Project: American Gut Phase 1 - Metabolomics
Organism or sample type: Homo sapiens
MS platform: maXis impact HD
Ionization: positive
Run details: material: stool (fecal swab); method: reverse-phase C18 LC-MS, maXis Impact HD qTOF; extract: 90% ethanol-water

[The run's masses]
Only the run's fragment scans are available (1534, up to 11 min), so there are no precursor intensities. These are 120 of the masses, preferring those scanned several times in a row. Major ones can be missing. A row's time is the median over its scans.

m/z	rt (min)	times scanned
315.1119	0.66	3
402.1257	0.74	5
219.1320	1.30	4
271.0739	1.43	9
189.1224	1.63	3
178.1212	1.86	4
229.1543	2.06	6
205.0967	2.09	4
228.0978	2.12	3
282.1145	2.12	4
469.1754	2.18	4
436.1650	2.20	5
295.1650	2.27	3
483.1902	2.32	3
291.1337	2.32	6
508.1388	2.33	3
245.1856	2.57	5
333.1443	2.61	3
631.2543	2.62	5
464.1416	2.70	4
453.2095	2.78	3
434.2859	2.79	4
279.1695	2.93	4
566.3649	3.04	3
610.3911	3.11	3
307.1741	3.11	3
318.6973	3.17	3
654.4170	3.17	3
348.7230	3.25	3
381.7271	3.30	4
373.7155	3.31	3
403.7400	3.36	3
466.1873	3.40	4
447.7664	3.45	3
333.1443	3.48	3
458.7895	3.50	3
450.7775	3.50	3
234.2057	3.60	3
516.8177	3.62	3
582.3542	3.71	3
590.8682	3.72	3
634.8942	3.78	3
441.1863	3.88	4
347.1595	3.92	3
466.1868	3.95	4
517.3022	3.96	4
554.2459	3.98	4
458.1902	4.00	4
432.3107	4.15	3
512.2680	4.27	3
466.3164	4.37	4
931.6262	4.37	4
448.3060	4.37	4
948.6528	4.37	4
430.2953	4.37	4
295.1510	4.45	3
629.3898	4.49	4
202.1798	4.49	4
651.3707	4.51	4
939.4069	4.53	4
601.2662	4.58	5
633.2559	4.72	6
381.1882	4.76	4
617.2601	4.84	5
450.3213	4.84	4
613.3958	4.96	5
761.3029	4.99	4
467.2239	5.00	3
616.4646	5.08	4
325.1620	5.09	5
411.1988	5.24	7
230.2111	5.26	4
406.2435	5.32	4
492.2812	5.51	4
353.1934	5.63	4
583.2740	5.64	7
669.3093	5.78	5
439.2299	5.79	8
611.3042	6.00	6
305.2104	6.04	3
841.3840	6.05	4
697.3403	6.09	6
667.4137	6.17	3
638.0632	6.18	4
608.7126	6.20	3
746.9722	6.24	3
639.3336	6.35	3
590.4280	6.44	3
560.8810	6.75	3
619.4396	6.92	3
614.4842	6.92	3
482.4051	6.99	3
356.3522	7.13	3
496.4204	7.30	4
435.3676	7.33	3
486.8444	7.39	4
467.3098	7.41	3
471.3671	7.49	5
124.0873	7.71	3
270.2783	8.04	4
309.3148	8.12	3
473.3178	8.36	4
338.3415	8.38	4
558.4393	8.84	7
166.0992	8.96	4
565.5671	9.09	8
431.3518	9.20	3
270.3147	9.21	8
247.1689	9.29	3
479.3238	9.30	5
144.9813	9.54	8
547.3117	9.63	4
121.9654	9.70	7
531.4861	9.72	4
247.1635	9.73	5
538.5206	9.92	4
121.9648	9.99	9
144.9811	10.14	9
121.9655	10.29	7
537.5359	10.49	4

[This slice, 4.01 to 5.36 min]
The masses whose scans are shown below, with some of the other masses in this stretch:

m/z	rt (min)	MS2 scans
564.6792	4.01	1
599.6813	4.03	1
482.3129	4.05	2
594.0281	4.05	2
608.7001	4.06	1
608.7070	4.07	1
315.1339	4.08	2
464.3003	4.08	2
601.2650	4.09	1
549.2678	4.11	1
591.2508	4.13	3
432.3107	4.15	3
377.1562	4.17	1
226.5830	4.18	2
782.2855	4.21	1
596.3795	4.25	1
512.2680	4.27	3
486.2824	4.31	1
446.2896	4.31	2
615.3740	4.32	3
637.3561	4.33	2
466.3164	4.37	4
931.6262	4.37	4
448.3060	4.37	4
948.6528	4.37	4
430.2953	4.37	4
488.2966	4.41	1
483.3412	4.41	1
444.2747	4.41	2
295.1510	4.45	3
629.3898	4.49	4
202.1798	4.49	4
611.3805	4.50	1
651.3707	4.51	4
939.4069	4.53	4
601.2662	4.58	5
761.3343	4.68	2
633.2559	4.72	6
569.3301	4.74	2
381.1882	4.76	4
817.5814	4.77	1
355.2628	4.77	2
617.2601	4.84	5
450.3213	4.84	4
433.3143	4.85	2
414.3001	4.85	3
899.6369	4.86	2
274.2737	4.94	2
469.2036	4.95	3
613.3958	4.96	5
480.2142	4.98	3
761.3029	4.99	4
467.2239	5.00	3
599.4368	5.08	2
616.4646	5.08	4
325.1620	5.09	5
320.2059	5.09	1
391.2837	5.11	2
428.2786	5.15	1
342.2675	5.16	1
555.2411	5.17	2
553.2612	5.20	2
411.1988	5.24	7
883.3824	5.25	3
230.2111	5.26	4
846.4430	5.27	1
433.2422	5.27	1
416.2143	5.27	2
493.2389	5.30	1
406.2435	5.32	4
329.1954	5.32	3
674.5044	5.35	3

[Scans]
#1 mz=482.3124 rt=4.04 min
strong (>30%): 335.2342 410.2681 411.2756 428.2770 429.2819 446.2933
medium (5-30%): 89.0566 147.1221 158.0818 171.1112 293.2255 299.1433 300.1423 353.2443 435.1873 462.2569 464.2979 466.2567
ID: Best ion formula, uncertain: C26H44NO7+. Another ion of the same compound would help confirm this.
Annotated peaks:
  158.0818 C7H12NO3+
  300.1423 C14H22NO6+
  410.2681 C26H36NO3+
  428.2770 C26H38NO4+ (loss of 3 H2O)
  464.2979 C26H42NO6+ (loss of H2O)

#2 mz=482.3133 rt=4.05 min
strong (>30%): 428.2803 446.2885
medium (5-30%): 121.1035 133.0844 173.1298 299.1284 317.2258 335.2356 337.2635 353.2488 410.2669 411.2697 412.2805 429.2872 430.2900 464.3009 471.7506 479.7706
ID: Precursor loses H2O to 464.3009, 3 H2O to 428.2803. Candidate ion formulas, none certain: C26H44NO7+, score 0.50. If C26H44NO7+: peaks explained: 464.3009 C26H42NO6+, 446.2885 C26H40NO5+, 428.2803 C26H38NO4+, 410.2669 C26H36NO3+, 353.2488 C24H33O2+, 335.2356 C24H31O+, 317.2258 C24H29+.

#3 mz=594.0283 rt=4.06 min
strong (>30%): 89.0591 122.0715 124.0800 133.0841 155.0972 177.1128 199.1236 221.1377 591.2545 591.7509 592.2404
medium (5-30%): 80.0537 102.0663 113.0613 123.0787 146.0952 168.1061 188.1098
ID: Small ions: 89.0591 C4H9O2+. Commonly read as 89.0591 (polyethylene glycol unit), though other structures fit.

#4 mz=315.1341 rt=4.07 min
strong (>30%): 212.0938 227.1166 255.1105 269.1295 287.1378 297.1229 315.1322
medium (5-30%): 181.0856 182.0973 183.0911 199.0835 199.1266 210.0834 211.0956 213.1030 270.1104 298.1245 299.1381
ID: Likely formula C17H18N2O4 ([M+H]+, ion C17H19N2O4+).
Ranked candidates for C17H18N2O4 [M+H]+:
  C=CC1=C(C)C(=O)NC1=Cc1[nH]c(C=O)c(CCC(=O)O)c1C (0.18)
  C=CC1=C(C)C(=Cc2[nH]c(C=O)c(CCC(=O)O)c2C)NC1=O (0.09)
  not listed (0.73)
Annotated peaks:
  181.0856 C10H13O3+
  183.0911 C12H11N2+
  199.0835 C9H13NO4+•
  211.0956 C11H15O4+
  212.0938 C13H12N2O+•
  213.1030 C13H13N2O+
  227.1166 C14H15N2O+ (loss of C3H4O3)
  269.1295 C16H17N2O2+ (loss of CH2O2)
  270.1104 C16H16NO3+ (loss of CH3NO)
  287.1378 C16H19N2O3+ (loss of CO)
  297.1229 C17H17N2O3+ (loss of H2O)
  315.1322 C17H19N2O4+ precursor

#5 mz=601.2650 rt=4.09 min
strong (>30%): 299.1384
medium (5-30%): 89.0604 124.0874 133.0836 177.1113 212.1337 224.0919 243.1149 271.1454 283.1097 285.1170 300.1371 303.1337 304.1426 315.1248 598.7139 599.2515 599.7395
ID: Best ion formula, uncertain: C33H37N4O7+.
Annotated peaks:
  124.0874 C6H10N3+
  224.0919 C11H14NO4+
  243.1149 C19H15+
  285.1170 C11H17N4O5+
  299.1384 C17H19N2O3+
  300.1371 C21H18NO+
  303.1337 C16H19N2O4+
  304.1426 C19H18N3O+

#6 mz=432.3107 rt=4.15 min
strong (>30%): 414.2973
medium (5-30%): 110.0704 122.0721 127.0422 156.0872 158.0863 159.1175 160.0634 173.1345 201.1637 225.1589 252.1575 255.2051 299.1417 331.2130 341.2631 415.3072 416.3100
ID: The ion is C26H42NO4+.
Annotated peaks:
  122.0721 C8H10O+•
  127.0422 C9H5N+•
  159.1175 C12H15+
  201.1637 C15H21+
  252.1575 C14H22NO3+
  414.2973 C26H40NO3+ (loss of H2O)
  415.3072 C26H41NO3+•

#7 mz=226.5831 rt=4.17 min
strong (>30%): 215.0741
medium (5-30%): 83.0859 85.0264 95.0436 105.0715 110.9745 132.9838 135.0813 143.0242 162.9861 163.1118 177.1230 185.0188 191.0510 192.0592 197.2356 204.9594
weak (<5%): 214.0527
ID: Not annotated.

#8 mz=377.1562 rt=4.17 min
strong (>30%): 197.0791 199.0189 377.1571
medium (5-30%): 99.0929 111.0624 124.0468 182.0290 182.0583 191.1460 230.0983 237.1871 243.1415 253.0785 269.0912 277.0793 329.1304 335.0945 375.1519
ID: Best ion formula, uncertain: C18H26NaO7+. This scan alone may not settle the call.

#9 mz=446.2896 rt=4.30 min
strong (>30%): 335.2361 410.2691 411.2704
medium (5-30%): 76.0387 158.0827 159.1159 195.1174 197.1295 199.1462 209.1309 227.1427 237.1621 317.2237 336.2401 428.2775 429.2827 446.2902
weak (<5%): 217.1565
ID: Best ion formula, uncertain: C26H40NO5+. This scan alone may not settle the call.
Annotated peaks:
  76.0387 C2H6NO2+
  159.1159 C12H15+
  195.1174 C15H15+
  209.1309 C16H17+
  227.1427 C16H19O+
  237.1621 C18H21+
  335.2361 C24H31O+
  410.2691 C26H36NO3+ (loss of 2 H2O)
  428.2775 C26H38NO4+ (loss of H2O)
  446.2902 C26H40NO5+ precursor

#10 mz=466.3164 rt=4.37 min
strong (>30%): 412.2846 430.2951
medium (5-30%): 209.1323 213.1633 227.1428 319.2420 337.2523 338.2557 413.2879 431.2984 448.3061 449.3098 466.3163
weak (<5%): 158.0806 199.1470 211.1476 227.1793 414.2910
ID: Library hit: glycocholic acid; C26H43NO6; [M+H]+; CC(CCC(=O)NCC(=O)O)C1CCC2C3C(O)CC4CC(O)CCC4(C)C3CC(O)C12C.
Annotated peaks:
  158.0806 C7H12NO3+ from *C(C)CCC(=O)NCC(=O)O
  199.1470 C15H19+
  209.1323 C16H17+
  211.1476 C16H19+
  213.1633 C16H21+
  227.1428 C16H19O+
  227.1793 C17H23+
  319.2420 C24H31+
  337.2523 C24H33O+
  412.2846 C26H38NO3+ (loss of 3 H2O)
  430.2951 C26H40NO4+ (loss of 2 H2O)
  448.3061 C26H42NO5+ (loss of H2O)
  466.3163 C26H44NO6+ precursor

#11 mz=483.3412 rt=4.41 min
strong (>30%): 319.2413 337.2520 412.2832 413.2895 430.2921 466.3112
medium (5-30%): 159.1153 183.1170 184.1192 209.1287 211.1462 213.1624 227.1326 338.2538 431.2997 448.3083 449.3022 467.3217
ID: Elutes with scan 10, and together they fit one molecule, C26H43NO6, as [M+H]+ there and [M+NH4]+ here. glycocholic acid, CC(CCC(=O)NCC(=O)O)C1CCC2C3C(O)CC4CC(O)CCC4(C)C3CC(O)C12C or a close isomer (C26H43NO6, [M+NH4]+).
Ranked candidates for C26H43NO6 [M+NH4]+:
  glycocholic acid, CC(CCC(=O)NCC(=O)O)C1CCC2C3C(O)CC4CC(O)CCC4(C)C3CC(O)C12C (0.45)
  CC(CCC(=O)NCC(=O)O)C1CCC2C3(O)CCC4CC(O)CCC4(C)C3CC(O)C12C (0.07)
  CC(CCC(=O)NCC(=O)O)C1CCC2C3CC(O)C4CC(O)CCC4(C)C3CC(O)C12C (0.04)
  not listed (0.44)
Annotated peaks:
  183.1170 C14H15+
  209.1287 C11H17N2O2+
  213.1624 C16H21+
  319.2413 C24H31+
  337.2520 C24H33O+
  412.2832 C26H38NO3+
  430.2921 C26H40NO4+ (loss of 2 H2O + NH3)
  431.2997 C26H41NO4+•
  449.3022 C25H41N2O5+
  467.3217 C26H45NO6+•

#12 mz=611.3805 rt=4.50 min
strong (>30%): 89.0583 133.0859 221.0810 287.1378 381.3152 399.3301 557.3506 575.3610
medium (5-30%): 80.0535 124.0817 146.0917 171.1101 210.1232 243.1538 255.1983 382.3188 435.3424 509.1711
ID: Precursor loses 2 H2O to 575.3610, 3 H2O to 557.3506. Small ions: 146.0917 C5H12N3O2+, 133.0859 C6H13O3+. Commonly read as 133.0859 (polyethylene glycol unit), though other structures fit.

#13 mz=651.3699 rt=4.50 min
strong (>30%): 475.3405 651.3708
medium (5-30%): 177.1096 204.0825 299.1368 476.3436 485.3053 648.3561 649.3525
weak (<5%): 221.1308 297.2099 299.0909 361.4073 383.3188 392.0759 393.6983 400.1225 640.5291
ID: Likely formula C33H56O11 ([M+Na]+, ion C33H56NaO11+). Likely class: Steroids and steroid derivatives. Another ion of the same compound would help confirm this.
Annotated peaks:
  299.0909 C17H15O5+
  485.3053 C24H46NaO8+
  651.3708 C33H56NaO11+ precursor

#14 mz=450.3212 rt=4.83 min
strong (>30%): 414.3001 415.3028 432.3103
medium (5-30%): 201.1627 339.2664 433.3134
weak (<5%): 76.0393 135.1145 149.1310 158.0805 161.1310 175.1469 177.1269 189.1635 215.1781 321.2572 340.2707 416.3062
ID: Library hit: Glycoursodeoxycholic acid; C26H43NO5; [M+H]+; CC(CCC(=O)NCC(=O)O)C1CCC2C3C(O)CC4CC(O)CCC4(C)C3CCC12C.
Annotated peaks:
  158.0805 C7H12NO3+ from *C(C)CCC(=O)NCC(=O)O
  175.1469 C13H19+
  177.1269 C12H17O+
  189.1635 C14H21+
  201.1627 C15H21+
  215.1781 C16H23+
  321.2572 C24H33+
  339.2664 C24H35O+
  414.3001 C26H40NO3+ (loss of 2 H2O)
  432.3103 C26H42NO4+ (loss of H2O)

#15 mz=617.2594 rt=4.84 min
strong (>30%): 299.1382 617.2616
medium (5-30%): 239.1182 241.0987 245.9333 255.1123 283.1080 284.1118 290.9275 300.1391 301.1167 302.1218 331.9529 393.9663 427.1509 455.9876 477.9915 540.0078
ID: Likely formula C33H36N4O8 ([M+H]+, ion C33H37N4O8+).
Annotated peaks:
  239.1182 C15H15N2O+
  255.1123 C15H15N2O2+
  283.1080 C16H15N2O3+
  284.1118 C13H18NO6+
  299.1382 C17H19N2O3+
  301.1167 C16H17N2O4+
  617.2616 C33H37N4O8+ precursor

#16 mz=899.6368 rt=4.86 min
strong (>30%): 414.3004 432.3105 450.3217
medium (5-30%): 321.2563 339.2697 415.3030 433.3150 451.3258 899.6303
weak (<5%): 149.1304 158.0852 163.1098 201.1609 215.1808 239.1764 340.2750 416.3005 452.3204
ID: Elutes with scan 14, and together they fit one molecule, C26H43NO5, as [M+H]+ there and [2M+H]+ here. So this ion is probably C52H87N2O10+.
Annotated peaks:
  239.1764 C13H23N2O2+
  321.2563 C24H33+
  414.3004 C26H40NO3+
  432.3105 C26H42NO4+
  450.3217 C26H44NO5+
  899.6303 C52H87N2O10+ precursor

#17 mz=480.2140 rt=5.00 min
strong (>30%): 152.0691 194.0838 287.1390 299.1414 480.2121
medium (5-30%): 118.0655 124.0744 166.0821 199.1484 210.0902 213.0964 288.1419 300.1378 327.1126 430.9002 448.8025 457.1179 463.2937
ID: Best ion formula, uncertain: C26H30N3O6+. This scan alone may not settle the call.
Annotated peaks:
  118.0655 C8H8N+
  166.0821 C4H12N3O4+
  194.0838 C13H10N2+•
  199.1484 C15H19+
  210.0902 C14H12NO+
  287.1390 C16H19N2O3+
  299.1414 C22H19O+
  300.1378 C21H18NO+

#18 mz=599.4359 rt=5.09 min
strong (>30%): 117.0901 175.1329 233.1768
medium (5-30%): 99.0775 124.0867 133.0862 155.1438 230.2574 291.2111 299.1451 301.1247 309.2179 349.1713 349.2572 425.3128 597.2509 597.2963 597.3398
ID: Tentatively PPG (10), CC(O)COC(C)COC(C)COC(C)COC(C)COC(C)COC(C)COC(C)COC(C)COC(C)CO (C30H62O11, [M+H]+).
Ranked candidates for C30H62O11 [M+H]+:
  PPG (10), CC(O)COC(C)COC(C)COC(C)COC(C)COC(C)COC(C)COC(C)COC(C)COC(C)CO (0.52)
  CC(O)COC(C)COC(C)COC(C)COC(C)COCC(C)OCC(C)OCC(C)OCC(C)OCC(C)O (0.19)
  not listed (0.29)
Annotated peaks:
  117.0901 C6H13O2+
  133.0862 C6H13O3+
  175.1329 C9H19O3+
  291.2111 C22H27+
  349.2572 C18H37O6+

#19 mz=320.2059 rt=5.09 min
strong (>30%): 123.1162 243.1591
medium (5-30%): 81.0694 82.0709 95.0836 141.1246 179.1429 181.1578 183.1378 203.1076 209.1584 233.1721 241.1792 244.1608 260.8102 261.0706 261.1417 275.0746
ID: Likely formula C15H26O6 ([M+NH4]+, ion C15H30NO6+).
Annotated peaks:
  81.0694 C6H9+
  123.1162 C9H15+
  179.1429 C12H19O+
  181.1578 C12H21O+
  183.1378 C11H19O2+
  241.1792 C14H25O3+ (loss of CH5NO3)
  243.1591 C13H23O4+ (loss of C2H7NO2)

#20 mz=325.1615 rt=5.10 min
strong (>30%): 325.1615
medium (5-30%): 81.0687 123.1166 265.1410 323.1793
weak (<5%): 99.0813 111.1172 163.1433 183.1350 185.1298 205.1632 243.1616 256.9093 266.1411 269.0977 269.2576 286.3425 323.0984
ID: Elutes with scan 19, and together they fit one molecule, C15H26O6, as [M+NH4]+ there and [M+Na]+ here. That would make the ion C15H26NaO6+.
Ranked candidates for C15H26O6 [M+Na]+:
  2,2-bis(acetyloxymethyl)heptyl acetate, CCCCCC(COC(C)=O)(COC(C)=O)COC(C)=O (0.08)
  (3,6-diacetyloxy-2,4-dimethylheptyl) acetate, CC(=O)OCC(C)C(OC(C)=O)C(C)CC(C)OC(C)=O (0.08)
  not listed (0.84)
Annotated peaks:
  81.0687 C6H9+
  111.1172 C8H15+
  123.1166 C9H15+
  183.1350 C9H20NaO2+
  265.1410 C13H22NaO4+ (loss of C2H4O2)
  269.0977 C11H18NaO6+ (loss of C4H8)
  325.1615 C15H26NaO6+ precursor

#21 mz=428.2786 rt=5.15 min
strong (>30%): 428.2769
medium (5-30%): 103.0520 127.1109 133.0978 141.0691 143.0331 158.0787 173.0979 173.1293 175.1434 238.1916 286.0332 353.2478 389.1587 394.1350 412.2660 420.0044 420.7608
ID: Best ion formula, uncertain: C26H38NO4+. This scan alone may not settle the call.

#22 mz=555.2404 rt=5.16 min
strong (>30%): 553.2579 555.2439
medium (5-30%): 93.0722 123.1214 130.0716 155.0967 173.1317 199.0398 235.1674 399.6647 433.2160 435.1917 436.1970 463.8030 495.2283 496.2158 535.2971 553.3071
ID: Best ion formula, uncertain: C25H40NaO12+. This scan alone may not settle the call.

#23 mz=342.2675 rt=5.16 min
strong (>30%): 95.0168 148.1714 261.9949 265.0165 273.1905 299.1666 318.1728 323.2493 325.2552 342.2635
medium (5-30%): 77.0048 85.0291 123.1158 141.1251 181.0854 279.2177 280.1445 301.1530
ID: Small ions: 123.1158 C9H15+, 85.0291 C4H5O2+.

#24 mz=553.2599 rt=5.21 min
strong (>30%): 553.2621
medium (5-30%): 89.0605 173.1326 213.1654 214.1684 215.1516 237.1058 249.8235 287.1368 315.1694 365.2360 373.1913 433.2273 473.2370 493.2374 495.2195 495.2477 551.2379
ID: The ion is C26H42NaO11+. This scan alone may not settle the call.

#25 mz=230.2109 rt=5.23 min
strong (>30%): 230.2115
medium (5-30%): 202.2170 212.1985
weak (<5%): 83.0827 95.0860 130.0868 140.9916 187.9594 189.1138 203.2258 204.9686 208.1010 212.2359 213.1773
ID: Best ion formula, uncertain: C13H28NO2+.

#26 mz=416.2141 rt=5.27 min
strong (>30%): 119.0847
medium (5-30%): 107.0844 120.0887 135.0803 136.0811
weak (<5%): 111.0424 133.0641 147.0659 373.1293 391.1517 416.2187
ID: Small ions: 119.0847 C9H11+, 107.0844 C8H11+.

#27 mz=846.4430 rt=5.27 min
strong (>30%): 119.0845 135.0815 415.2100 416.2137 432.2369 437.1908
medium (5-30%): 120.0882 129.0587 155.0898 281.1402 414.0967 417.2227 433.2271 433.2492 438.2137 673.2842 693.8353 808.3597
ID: Small ions: 119.0845 C9H11+.

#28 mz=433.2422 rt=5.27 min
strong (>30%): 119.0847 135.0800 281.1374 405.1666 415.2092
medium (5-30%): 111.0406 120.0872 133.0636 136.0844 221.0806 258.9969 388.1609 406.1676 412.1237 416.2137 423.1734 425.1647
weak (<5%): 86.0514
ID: Precursor loses NH3 to 416.2137. Small ions: 119.0847 C9H11+. Candidate ion formulas, none certain: C20H34N4NaO5+, score 0.12.

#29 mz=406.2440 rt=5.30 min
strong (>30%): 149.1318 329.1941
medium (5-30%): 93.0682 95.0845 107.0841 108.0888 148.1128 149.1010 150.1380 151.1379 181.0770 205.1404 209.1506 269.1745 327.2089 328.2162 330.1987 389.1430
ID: Best ion formula, uncertain: C19H36NO8+. This scan alone may not settle the call.
Annotated peaks:
  95.0845 C7H11+
  149.1318 C11H17+
  269.1745 C15H25O4+
  329.1941 C17H29O6+ (loss of C2H7NO2)

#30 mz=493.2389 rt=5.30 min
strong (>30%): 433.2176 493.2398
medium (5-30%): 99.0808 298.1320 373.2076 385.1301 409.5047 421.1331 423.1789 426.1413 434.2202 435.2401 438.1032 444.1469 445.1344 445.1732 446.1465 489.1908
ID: Best ion formula, uncertain: C24H38NaO9+. This scan alone may not settle the call.

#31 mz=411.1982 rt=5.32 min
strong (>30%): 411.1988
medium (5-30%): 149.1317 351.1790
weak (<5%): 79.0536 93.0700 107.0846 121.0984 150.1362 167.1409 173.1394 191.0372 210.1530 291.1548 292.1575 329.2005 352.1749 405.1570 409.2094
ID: Likely formula C19H32O8 ([M+Na]+, ion C19H32NaO8+).
Annotated peaks:
  79.0536 C6H7+
  93.0700 C7H9+
  107.0846 C8H11+
  149.1317 C11H17+
  167.1409 C9H20NaO+
  291.1548 C15H24NaO4+
  411.1988 C19H32NaO8+ precursor

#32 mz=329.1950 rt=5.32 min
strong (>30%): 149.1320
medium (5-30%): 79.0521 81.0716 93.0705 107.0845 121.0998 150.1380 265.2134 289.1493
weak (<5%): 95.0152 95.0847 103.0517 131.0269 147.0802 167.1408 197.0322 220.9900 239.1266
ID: Likely formula C17H28O6 ([M+H]+, ion C17H29O6+). This scan alone may not settle the call.
Annotated peaks:
  93.0705 C7H9+
  95.0847 C7H11+
  107.0845 C8H11+
  149.1320 C11H17+
  239.1266 C13H19O4+ (loss of C4H10O2)

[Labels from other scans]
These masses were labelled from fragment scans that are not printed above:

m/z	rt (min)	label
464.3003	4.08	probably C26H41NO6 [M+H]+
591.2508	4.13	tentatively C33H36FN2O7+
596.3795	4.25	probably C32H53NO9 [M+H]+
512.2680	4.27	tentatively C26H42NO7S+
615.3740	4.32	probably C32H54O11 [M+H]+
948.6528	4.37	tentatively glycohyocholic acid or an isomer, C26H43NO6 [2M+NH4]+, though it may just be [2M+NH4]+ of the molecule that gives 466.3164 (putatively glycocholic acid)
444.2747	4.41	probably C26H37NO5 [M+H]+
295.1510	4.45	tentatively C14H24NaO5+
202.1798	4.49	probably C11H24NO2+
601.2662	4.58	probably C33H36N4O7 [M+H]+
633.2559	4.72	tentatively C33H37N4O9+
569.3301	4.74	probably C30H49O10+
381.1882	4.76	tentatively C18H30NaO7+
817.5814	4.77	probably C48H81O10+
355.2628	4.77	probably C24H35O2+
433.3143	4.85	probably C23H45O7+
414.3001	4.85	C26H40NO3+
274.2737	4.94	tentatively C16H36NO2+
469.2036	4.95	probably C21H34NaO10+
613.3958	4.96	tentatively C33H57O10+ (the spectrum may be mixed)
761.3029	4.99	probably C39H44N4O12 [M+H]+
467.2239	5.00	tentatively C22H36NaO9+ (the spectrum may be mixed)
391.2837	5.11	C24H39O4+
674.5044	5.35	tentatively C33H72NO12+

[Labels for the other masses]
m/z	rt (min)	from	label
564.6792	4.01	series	probably a PEG-type polymer or detergent, one of a series with steps of C2H4O
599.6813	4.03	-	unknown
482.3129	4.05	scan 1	tentatively C26H44NO7+
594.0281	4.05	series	probably a PEG-type polymer or detergent, one of a series with steps of C2H4O
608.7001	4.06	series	probably a PEG-type polymer or detergent, one of a series with steps of C2H4O
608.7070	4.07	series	probably a PEG-type polymer or detergent, one of a series with steps of C2H4O
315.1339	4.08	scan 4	probably C17H18N2O4 [M+H]+
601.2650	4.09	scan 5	tentatively C33H37N4O7+
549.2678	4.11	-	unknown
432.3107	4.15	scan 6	C26H42NO4+
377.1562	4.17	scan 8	tentatively C18H26NaO7+
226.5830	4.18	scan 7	unknown
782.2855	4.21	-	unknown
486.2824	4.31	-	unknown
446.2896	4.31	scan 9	tentatively C26H40NO5+
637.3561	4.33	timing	probably [M+Na]+ of the molecule that gives 615.3740 (C32H54O11)
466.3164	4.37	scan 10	putatively glycocholic acid, C26H43NO6 [M+H]+
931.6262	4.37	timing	probably [2M+H]+ of the molecule that gives 466.3164 (putatively glycocholic acid)
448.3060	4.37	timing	probably [M+H-H2O]+ of the molecule that gives 466.3164 (putatively glycocholic acid)
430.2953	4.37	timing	probably [M+H-2H2O]+ of the molecule that gives 466.3164 (putatively glycocholic acid)
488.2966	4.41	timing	probably [M+Na]+ of the molecule that gives 466.3164 (putatively glycocholic acid)
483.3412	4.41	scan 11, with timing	probably [M+NH4]+ of the molecule that gives 466.3164 (putatively glycocholic acid)
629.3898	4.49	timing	probably [M+H]+ of the molecule that gives 651.3707 (C33H56O11)
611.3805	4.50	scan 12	unknown
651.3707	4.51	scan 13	probably C33H56O11 [M+Na]+
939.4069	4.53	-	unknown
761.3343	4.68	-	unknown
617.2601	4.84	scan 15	probably C33H36N4O8 [M+H]+
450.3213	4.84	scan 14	putatively Glycoursodeoxycholic acid, C26H43NO5 [M+H]+
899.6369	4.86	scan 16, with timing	probably [2M+H]+ of the molecule that gives 450.3213 (putatively Glycoursodeoxycholic acid)
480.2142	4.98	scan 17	tentatively C26H30N3O6+
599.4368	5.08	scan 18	tentatively PPG (10), C30H62O11 [M+H]+, usually a lab contaminant
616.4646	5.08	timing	probably [M+NH4]+ of the molecule that gives 599.4368 (tentatively PPG (10)), usually a lab contaminant
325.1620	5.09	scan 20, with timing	probably [M+Na]+ of the molecule that gives 320.2059 (C15H26O6)
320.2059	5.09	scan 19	probably C15H26O6 [M+NH4]+
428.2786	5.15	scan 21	tentatively C26H38NO4+
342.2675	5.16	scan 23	unknown
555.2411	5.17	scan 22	tentatively C25H40NaO12+
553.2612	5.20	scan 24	probably C26H42NaO11+
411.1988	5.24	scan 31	probably C19H32O8 [M+Na]+
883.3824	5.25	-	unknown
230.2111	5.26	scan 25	tentatively C13H28NO2+
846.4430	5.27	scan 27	unknown
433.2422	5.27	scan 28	unknown
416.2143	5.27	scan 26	unknown
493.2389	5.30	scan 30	tentatively C24H38NaO9+
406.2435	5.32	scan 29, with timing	probably [M+NH4]+ of the molecule that gives 411.1988 (C19H32O8)
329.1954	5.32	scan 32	probably C17H28O6 [M+H]+

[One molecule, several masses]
- At 4.32 min, 2 masses probably come from one molecule, C32H54O11: 615.3740 [M+H]+ and 637.3561 [M+Na]+.
- At 4.37 min, 6 masses probably come from one molecule, putatively glycocholic acid (C26H43NO6): 466.3164 [M+H]+, 488.2966 [M+Na]+, 483.3412 [M+NH4]+, 448.3060 [M+H-H2O]+, 430.2953 [M+H-2H2O]+ and 931.6262 [2M+H]+.
- At 4.51 min, 2 masses probably come from one molecule, C33H56O11: 651.3707 [M+Na]+ and 629.3898 [M+H]+.
- At 4.84 min, 2 masses probably come from one molecule, putatively Glycoursodeoxycholic acid (C26H43NO5): 450.3213 [M+H]+ and 899.6369 [2M+H]+.
- At 5.08 min, 2 masses probably come from one molecule, tentatively PPG (10) (C30H62O11), usually a lab contaminant: 599.4368 [M+H]+ and 616.4646 [M+NH4]+.
- At 5.09 min, 2 masses probably come from one molecule, C15H26O6: 320.2059 [M+NH4]+ and 325.1620 [M+Na]+.
- At 5.24 min, 2 masses probably come from one molecule, C19H32O8: 411.1988 [M+Na]+ and 406.2435 [M+NH4]+.